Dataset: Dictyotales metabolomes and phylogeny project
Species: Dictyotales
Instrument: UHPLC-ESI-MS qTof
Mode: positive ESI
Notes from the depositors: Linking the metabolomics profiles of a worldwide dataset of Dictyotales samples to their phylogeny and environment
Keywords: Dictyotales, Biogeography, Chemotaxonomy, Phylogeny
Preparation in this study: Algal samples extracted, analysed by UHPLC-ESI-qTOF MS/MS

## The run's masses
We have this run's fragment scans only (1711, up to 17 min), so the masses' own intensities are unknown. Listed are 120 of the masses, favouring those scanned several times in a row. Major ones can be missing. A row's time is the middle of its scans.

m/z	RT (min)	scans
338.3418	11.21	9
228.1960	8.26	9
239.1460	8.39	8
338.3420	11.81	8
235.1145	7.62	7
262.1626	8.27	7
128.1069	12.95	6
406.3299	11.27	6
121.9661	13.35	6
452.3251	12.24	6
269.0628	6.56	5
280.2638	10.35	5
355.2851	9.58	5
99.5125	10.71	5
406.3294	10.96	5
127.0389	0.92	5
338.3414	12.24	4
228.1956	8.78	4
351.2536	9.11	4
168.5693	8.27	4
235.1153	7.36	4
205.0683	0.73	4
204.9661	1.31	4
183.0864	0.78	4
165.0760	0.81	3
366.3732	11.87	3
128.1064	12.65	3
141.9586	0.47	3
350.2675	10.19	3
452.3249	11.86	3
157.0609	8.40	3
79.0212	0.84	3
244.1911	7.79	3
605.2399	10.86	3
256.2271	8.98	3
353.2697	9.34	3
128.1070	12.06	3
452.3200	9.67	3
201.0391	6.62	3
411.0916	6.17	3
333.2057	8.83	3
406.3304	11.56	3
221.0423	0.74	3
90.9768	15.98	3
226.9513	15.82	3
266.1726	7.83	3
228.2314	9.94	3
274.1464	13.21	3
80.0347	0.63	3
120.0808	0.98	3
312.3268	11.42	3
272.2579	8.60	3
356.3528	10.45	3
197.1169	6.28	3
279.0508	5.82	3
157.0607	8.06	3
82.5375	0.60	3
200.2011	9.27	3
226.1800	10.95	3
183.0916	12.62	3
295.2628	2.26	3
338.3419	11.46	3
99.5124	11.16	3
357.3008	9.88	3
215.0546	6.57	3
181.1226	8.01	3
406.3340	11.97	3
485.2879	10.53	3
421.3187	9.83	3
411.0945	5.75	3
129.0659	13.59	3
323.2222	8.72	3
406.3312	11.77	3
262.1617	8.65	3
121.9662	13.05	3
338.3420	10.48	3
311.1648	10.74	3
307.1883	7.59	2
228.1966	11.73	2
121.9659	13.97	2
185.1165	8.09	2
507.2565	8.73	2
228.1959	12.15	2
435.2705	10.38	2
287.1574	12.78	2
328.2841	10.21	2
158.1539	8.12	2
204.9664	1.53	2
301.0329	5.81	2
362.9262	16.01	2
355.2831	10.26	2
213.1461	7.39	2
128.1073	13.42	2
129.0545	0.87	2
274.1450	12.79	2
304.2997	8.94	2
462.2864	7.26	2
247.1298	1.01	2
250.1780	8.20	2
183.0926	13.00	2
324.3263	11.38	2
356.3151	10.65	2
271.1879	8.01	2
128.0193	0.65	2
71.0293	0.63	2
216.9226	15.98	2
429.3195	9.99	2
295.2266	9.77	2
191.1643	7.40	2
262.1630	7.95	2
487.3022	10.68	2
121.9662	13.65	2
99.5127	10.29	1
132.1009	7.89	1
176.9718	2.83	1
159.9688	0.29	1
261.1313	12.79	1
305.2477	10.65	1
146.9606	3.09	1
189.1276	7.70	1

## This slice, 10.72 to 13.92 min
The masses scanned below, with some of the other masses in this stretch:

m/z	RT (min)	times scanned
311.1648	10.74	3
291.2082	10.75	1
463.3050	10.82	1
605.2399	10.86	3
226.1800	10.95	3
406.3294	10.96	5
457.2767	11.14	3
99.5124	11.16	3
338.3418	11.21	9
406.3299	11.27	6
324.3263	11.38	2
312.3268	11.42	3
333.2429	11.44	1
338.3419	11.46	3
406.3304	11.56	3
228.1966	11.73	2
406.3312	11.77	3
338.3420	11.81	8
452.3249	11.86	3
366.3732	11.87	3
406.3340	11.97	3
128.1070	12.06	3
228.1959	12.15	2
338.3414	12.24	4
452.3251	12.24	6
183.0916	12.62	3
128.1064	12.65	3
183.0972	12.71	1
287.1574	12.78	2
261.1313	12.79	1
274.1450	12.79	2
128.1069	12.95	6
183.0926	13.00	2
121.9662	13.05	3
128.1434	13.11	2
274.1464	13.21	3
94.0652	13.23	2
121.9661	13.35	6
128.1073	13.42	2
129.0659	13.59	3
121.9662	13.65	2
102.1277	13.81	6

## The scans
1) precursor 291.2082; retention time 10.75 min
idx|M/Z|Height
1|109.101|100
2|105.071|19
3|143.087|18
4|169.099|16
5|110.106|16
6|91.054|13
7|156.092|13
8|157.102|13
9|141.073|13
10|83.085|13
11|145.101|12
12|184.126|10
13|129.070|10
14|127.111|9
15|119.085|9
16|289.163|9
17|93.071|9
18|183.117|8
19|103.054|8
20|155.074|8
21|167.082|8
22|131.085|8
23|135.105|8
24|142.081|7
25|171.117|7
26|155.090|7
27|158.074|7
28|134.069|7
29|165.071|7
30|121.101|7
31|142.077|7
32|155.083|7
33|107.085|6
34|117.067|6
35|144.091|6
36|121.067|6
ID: Fragments with one fitting formula: 171.117 C13H15+, 157.102 C12H13+, 145.101 C11H13+, 129.070 C10H9+, 121.101 C9H13+, 119.085 C9H11+, 109.101 C8H13+, 107.085 C8H11+, 103.054 C8H7+, 93.071 C7H9+, 91.054 C7H7+, 83.085 C6H11+.

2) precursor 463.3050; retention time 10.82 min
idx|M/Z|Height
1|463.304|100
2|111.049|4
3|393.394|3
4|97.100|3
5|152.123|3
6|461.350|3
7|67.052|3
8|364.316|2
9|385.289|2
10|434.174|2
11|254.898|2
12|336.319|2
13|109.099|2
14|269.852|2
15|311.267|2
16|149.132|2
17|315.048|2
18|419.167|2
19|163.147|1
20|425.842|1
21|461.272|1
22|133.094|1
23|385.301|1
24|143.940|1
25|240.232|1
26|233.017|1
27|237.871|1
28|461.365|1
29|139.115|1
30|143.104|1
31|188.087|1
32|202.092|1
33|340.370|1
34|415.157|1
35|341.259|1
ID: Fragments with one fitting formula: 163.147 C12H19+, 149.132 C11H17+, 97.100 C7H13+.

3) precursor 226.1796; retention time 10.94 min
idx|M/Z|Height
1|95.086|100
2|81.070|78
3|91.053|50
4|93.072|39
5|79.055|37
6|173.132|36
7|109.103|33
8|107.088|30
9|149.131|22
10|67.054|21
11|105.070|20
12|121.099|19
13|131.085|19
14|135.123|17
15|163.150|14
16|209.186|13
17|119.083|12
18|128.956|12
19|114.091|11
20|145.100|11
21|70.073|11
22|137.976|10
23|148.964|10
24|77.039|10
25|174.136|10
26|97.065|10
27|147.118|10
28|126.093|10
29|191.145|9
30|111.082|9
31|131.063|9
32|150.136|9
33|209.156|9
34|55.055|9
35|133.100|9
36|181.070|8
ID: The ion is C13H24NO2+. Estimated probability 0.99.
Peaks: 55.055 C4H7+; 67.054 C5H7+; 77.039 C6H5+; 79.055 C6H7+; 81.070 C6H9+; 91.053 C7H7+; 95.086 C7H11+; 97.065 C6H9O+; 105.070 C8H9+; 114.091 C6H12NO+; 131.085 C10H11+; 145.100 C11H13+; 173.132 C13H17+ loss of 2 H2O + NH3

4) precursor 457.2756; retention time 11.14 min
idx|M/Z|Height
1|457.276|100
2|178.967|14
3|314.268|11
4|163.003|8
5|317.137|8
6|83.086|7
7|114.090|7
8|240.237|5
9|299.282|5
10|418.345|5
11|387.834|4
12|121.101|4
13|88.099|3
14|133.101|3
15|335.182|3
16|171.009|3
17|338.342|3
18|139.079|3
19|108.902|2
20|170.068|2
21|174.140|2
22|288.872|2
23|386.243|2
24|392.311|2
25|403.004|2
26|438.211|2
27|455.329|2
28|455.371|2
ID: Fragments with one fitting formula: 133.101 C10H13+, 121.101 C9H13+, 83.086 C6H11+.

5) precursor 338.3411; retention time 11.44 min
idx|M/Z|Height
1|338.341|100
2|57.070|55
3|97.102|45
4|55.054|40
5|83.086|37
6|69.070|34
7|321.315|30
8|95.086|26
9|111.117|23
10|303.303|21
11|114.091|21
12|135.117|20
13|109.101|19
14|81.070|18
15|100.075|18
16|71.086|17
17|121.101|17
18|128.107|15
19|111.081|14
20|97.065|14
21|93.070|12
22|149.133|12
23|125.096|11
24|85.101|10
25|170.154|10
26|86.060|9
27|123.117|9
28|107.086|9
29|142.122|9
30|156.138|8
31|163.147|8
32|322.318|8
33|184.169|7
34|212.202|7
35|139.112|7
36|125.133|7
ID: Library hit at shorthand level: FA 22:1 amide | C22H43NO | [M+H]+. The chain is known only by its carbons and double bonds. Class: fatty acid amide.
Peaks: 55.054 C4H7+; 57.070 C4H9+; 69.070 C5H9+; 71.086 C5H11+; 81.070 C6H9+; 83.086 C6H11+; 85.101 C6H13+; 86.060 C4H8NO+; 93.070 C7H9+; 95.086 C7H11+; 97.065 C6H9O+; 97.102 C7H13+; 100.075 C5H10NO+; 107.086 C8H11+; 109.101 C8H13+; 111.081 C7H11O+; 111.117 C8H15+; 114.091 C6H12NO+; 121.101 C9H13+; 123.117 C9H15+; 125.096 C8H13O+; 125.133 C9H17+; 128.107 C7H14NO+; 135.117 C10H15+; 139.112 C9H15O+; 142.122 C8H16NO+; 149.133 C11H17+; 156.138 C9H18NO+; 163.147 C12H19+; 170.154 C10H20NO+; 184.169 C11H22NO+; 303.303 C22H39+ loss of H2O + NH3; 321.315 C22H41O+ loss of NH3; 338.341 C22H44NO+ precursor

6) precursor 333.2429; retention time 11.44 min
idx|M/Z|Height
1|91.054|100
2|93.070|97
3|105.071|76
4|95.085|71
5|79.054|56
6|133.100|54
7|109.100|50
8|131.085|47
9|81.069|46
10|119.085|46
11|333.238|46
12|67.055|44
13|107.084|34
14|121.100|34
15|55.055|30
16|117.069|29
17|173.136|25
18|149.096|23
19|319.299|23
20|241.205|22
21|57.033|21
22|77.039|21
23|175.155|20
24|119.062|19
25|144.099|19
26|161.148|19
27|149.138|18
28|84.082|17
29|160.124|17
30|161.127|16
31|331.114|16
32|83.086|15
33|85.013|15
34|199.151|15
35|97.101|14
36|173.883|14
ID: Fragments with one fitting formula: 131.085 C10H11+, 121.100 C9H13+, 119.085 C9H11+, 117.069 C9H9+, 109.100 C8H13+, 105.071 C8H9+, 97.101 C7H13+, 95.085 C7H11+, 93.070 C7H9+, 91.054 C7H7+, 83.086 C6H11+, 81.069 C6H9+, 79.054 C6H7+, 77.039 C6H5+, 67.055 C5H7+, 57.033 C3H5O+, 55.055 C4H7+. Commonly read as 91.054 (benzyl or tropylium), though other structures fit.

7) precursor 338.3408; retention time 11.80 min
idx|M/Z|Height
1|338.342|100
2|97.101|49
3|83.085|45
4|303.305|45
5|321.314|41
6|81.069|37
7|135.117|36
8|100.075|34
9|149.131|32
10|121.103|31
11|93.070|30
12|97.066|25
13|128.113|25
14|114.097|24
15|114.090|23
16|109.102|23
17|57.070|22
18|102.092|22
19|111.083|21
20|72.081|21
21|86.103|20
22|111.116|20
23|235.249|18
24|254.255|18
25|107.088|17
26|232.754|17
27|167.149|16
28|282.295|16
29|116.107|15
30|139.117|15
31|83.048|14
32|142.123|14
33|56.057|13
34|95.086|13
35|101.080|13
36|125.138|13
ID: The ion is C22H44NO+. Estimated probability 0.99.
Peaks: 57.070 C4H9+; 72.081 C4H10N+; 81.069 C6H9+; 83.048 C5H7O+; 83.085 C6H11+; 93.070 C7H9+; 95.086 C7H11+; 97.101 C7H13+; 100.075 C5H10NO+; 102.092 C5H12NO+; 109.102 C8H13+; 111.116 C8H15+; 116.107 C6H14NO+; 135.117 C10H15+; 142.123 C8H16NO+; 149.131 C11H17+; 303.305 C22H39+ loss of H2O + NH3; 321.314 C22H41O+ loss of NH3; 338.342 C22H44NO+ precursor

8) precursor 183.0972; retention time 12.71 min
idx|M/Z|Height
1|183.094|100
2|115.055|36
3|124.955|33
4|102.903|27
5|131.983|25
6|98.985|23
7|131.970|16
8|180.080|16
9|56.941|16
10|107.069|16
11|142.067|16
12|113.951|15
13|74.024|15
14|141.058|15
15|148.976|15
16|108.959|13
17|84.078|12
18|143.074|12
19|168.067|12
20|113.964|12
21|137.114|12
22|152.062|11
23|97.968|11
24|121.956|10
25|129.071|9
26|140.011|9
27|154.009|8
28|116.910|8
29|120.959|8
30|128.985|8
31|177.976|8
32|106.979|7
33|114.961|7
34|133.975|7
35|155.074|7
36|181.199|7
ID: No annotation.

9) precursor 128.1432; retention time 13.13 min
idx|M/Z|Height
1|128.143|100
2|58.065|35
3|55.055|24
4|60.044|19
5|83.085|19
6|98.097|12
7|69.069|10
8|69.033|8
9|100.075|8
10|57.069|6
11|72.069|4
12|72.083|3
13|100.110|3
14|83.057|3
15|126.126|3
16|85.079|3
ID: Ion C8H18N+, likely [M+H]+ of C8H17N; structure open. Estimated probability 0.93.
Peaks: 55.055 C4H7+ loss of C4H11N; 57.069 C4H9+ loss of C4H9N; 58.065 C3H8N+ loss of C5H10; 83.085 C6H11+ loss of C2H7N; 98.097 C6H12N+ loss of C2H6; 128.143 C8H18N+ precursor

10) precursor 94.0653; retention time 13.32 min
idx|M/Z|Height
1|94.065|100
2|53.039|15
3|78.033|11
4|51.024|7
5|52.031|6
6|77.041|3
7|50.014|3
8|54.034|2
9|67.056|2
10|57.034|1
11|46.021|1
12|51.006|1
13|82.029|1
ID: The ion is C6H8N+. Estimated probability 1.00. Class: Pyridines and derivatives.
Peaks: 50.014 C4H2+•; 51.024 C4H3+ loss of C2H5N; 53.039 C4H5+ loss of C2H3N; 54.034 C3H4N+ loss of C3H4; 78.033 C5H4N+ loss of CH4; 94.065 C6H8N+ precursor

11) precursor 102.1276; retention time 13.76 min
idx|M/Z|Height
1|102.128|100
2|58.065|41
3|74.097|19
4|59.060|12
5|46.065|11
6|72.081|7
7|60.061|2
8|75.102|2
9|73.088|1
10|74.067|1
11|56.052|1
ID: Likely Triethylamine, CCN(CC)CC (C6H15N, [M+H]+). Estimated probability 0.82. Class: Organonitrogen compounds.
Peaks: 46.065 C2H8N+ loss of C4H8; 58.065 C3H8N+ loss of C3H8; 72.081 C4H10N+ loss of C2H6; 74.097 C4H12N+ loss of C2H4; 102.128 C6H16N+ precursor
Candidates for C6H15N [M+H]+, with the chance of each: Triethylamine, CCN(CC)CC, p=82%; none of these, p=18%

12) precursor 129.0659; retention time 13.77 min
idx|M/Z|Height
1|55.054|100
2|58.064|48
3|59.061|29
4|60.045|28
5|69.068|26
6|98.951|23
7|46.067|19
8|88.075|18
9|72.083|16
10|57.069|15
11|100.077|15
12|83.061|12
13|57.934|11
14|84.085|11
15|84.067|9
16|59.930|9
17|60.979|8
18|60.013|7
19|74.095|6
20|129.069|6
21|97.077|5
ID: Ion C5H9N2O2+, likely [M+H]+ of C5H8N2O2; structure open. This scan alone may not settle the call. Estimated probability 0.82.
Peaks: 55.054 C4H7+ loss of CH2N2O2; 57.069 C4H9+ loss of CN2O2; 58.064 C3H8N+ loss of C2HNO2; 59.061 C2H7N2+ loss of C3H2O2; 83.061 C4H7N2+ loss of CH2O2
Candidates, with the chance of each: 5,6-dihydro thymine, CC1CNC(=O)NC1=O as [M+H]+, p=17%; 1,3-dihydroxy-1,3-diazepan-2-one, O=C1N(O)CCCCN1O as [M+H-H2O]+, p=3%; none of these, p=80%

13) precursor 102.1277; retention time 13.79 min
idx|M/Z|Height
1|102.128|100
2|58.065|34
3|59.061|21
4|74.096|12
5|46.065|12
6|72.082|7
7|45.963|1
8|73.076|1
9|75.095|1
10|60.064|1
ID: Likely Triethylamine, CCN(CC)CC (C6H15N, [M+H]+). Estimated probability 0.82. Class: Organonitrogen compounds.
Peaks: 46.065 C2H8N+ loss of C4H8; 58.065 C3H8N+ loss of C3H8; 72.082 C4H10N+ loss of C2H6; 74.096 C4H12N+ loss of C2H4; 102.128 C6H16N+ precursor
Candidates for C6H15N [M+H]+, with the chance of each: Triethylamine, CCN(CC)CC, p=82%; none of these, p=18%

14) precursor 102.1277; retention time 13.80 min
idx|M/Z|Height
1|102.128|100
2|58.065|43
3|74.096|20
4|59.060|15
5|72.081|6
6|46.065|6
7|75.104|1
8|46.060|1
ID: Likely Triethylamine, CCN(CC)CC (C6H15N, [M+H]+). Estimated probability 0.82. Class: Organonitrogen compounds.
Peaks: 46.065 C2H8N+ loss of C4H8; 58.065 C3H8N+ loss of C3H8; 72.081 C4H10N+ loss of C2H6; 74.096 C4H12N+ loss of C2H4; 102.128 C6H16N+ precursor
Candidates for C6H15N [M+H]+, with the chance of each: Triethylamine, CCN(CC)CC, p=82%; none of these, p=18%

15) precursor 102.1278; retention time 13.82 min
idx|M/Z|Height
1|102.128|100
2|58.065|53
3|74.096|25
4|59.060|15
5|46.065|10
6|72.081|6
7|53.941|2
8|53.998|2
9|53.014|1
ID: Likely Triethylamine, CCN(CC)CC (C6H15N, [M+H]+). Estimated probability 0.82. Class: Organonitrogen compounds.
Peaks: 46.065 C2H8N+ loss of C4H8; 58.065 C3H8N+ loss of C3H8; 72.081 C4H10N+ loss of C2H6; 74.096 C4H12N+ loss of C2H4; 102.128 C6H16N+ precursor
Candidates for C6H15N [M+H]+, with the chance of each: Triethylamine, CCN(CC)CC, p=82%; none of these, p=18%

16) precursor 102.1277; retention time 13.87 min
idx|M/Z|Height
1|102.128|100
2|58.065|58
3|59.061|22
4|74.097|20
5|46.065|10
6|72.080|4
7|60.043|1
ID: Likely Triethylamine, CCN(CC)CC (C6H15N, [M+H]+). Estimated probability 0.82. Class: Organonitrogen compounds.
Peaks: 46.065 C2H8N+ loss of C4H8; 58.065 C3H8N+ loss of C3H8; 72.080 C4H10N+ loss of C2H6; 74.097 C4H12N+ loss of C2H4; 102.128 C6H16N+ precursor
Candidates for C6H15N [M+H]+, with the chance of each: Triethylamine, CCN(CC)CC, p=82%; none of these, p=18%

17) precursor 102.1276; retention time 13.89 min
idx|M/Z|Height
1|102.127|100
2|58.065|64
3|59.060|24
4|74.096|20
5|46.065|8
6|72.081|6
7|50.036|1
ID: Likely Triethylamine, CCN(CC)CC (C6H15N, [M+H]+). Estimated probability 0.82. Class: Organonitrogen compounds.
Peaks: 46.065 C2H8N+ loss of C4H8; 58.065 C3H8N+ loss of C3H8; 72.081 C4H10N+ loss of C2H6; 74.096 C4H12N+ loss of C2H4; 102.127 C6H16N+ precursor
Candidates for C6H15N [M+H]+, with the chance of each: Triethylamine, CCN(CC)CC, p=82%; none of these, p=18%

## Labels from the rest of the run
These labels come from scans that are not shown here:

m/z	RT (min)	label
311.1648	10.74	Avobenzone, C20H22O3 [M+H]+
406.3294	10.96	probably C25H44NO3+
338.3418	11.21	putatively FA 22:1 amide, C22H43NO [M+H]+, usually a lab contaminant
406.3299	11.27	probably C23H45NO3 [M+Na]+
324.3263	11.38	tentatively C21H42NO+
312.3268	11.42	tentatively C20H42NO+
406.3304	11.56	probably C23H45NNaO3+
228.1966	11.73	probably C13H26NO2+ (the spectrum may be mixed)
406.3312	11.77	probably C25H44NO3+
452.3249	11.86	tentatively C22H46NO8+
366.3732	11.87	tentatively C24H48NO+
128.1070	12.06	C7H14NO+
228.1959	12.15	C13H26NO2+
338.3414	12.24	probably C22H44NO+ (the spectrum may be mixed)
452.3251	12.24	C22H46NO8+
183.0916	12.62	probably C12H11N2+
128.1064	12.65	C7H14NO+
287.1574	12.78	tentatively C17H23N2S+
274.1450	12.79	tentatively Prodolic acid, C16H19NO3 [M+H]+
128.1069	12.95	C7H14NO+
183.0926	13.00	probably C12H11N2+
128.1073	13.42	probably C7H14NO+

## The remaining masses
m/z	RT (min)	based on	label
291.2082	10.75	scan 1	not assigned
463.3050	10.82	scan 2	not assigned
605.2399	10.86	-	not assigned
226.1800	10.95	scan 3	C13H24NO2+
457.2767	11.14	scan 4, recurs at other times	not assigned (perhaps background, or a peak's tail)
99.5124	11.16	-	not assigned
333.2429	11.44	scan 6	not assigned
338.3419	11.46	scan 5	putatively FA 22:1 amide, C22H43NO [M+H]+, usually a lab contaminant
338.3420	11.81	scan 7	C22H44NO+
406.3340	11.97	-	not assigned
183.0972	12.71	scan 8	not assigned
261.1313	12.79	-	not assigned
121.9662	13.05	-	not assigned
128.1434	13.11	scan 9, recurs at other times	probably C8H17N [M+H]+ (perhaps background, or a peak's tail)
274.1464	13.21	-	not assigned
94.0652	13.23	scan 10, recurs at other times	C6H8N+ (perhaps background, or a peak's tail)
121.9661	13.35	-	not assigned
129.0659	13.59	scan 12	probably C5H8N2O2 [M+H]+
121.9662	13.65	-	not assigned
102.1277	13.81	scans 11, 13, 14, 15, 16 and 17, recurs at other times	likely Triethylamine, C6H15N [M+H]+, usually a lab contaminant (perhaps background, or a peak's tail)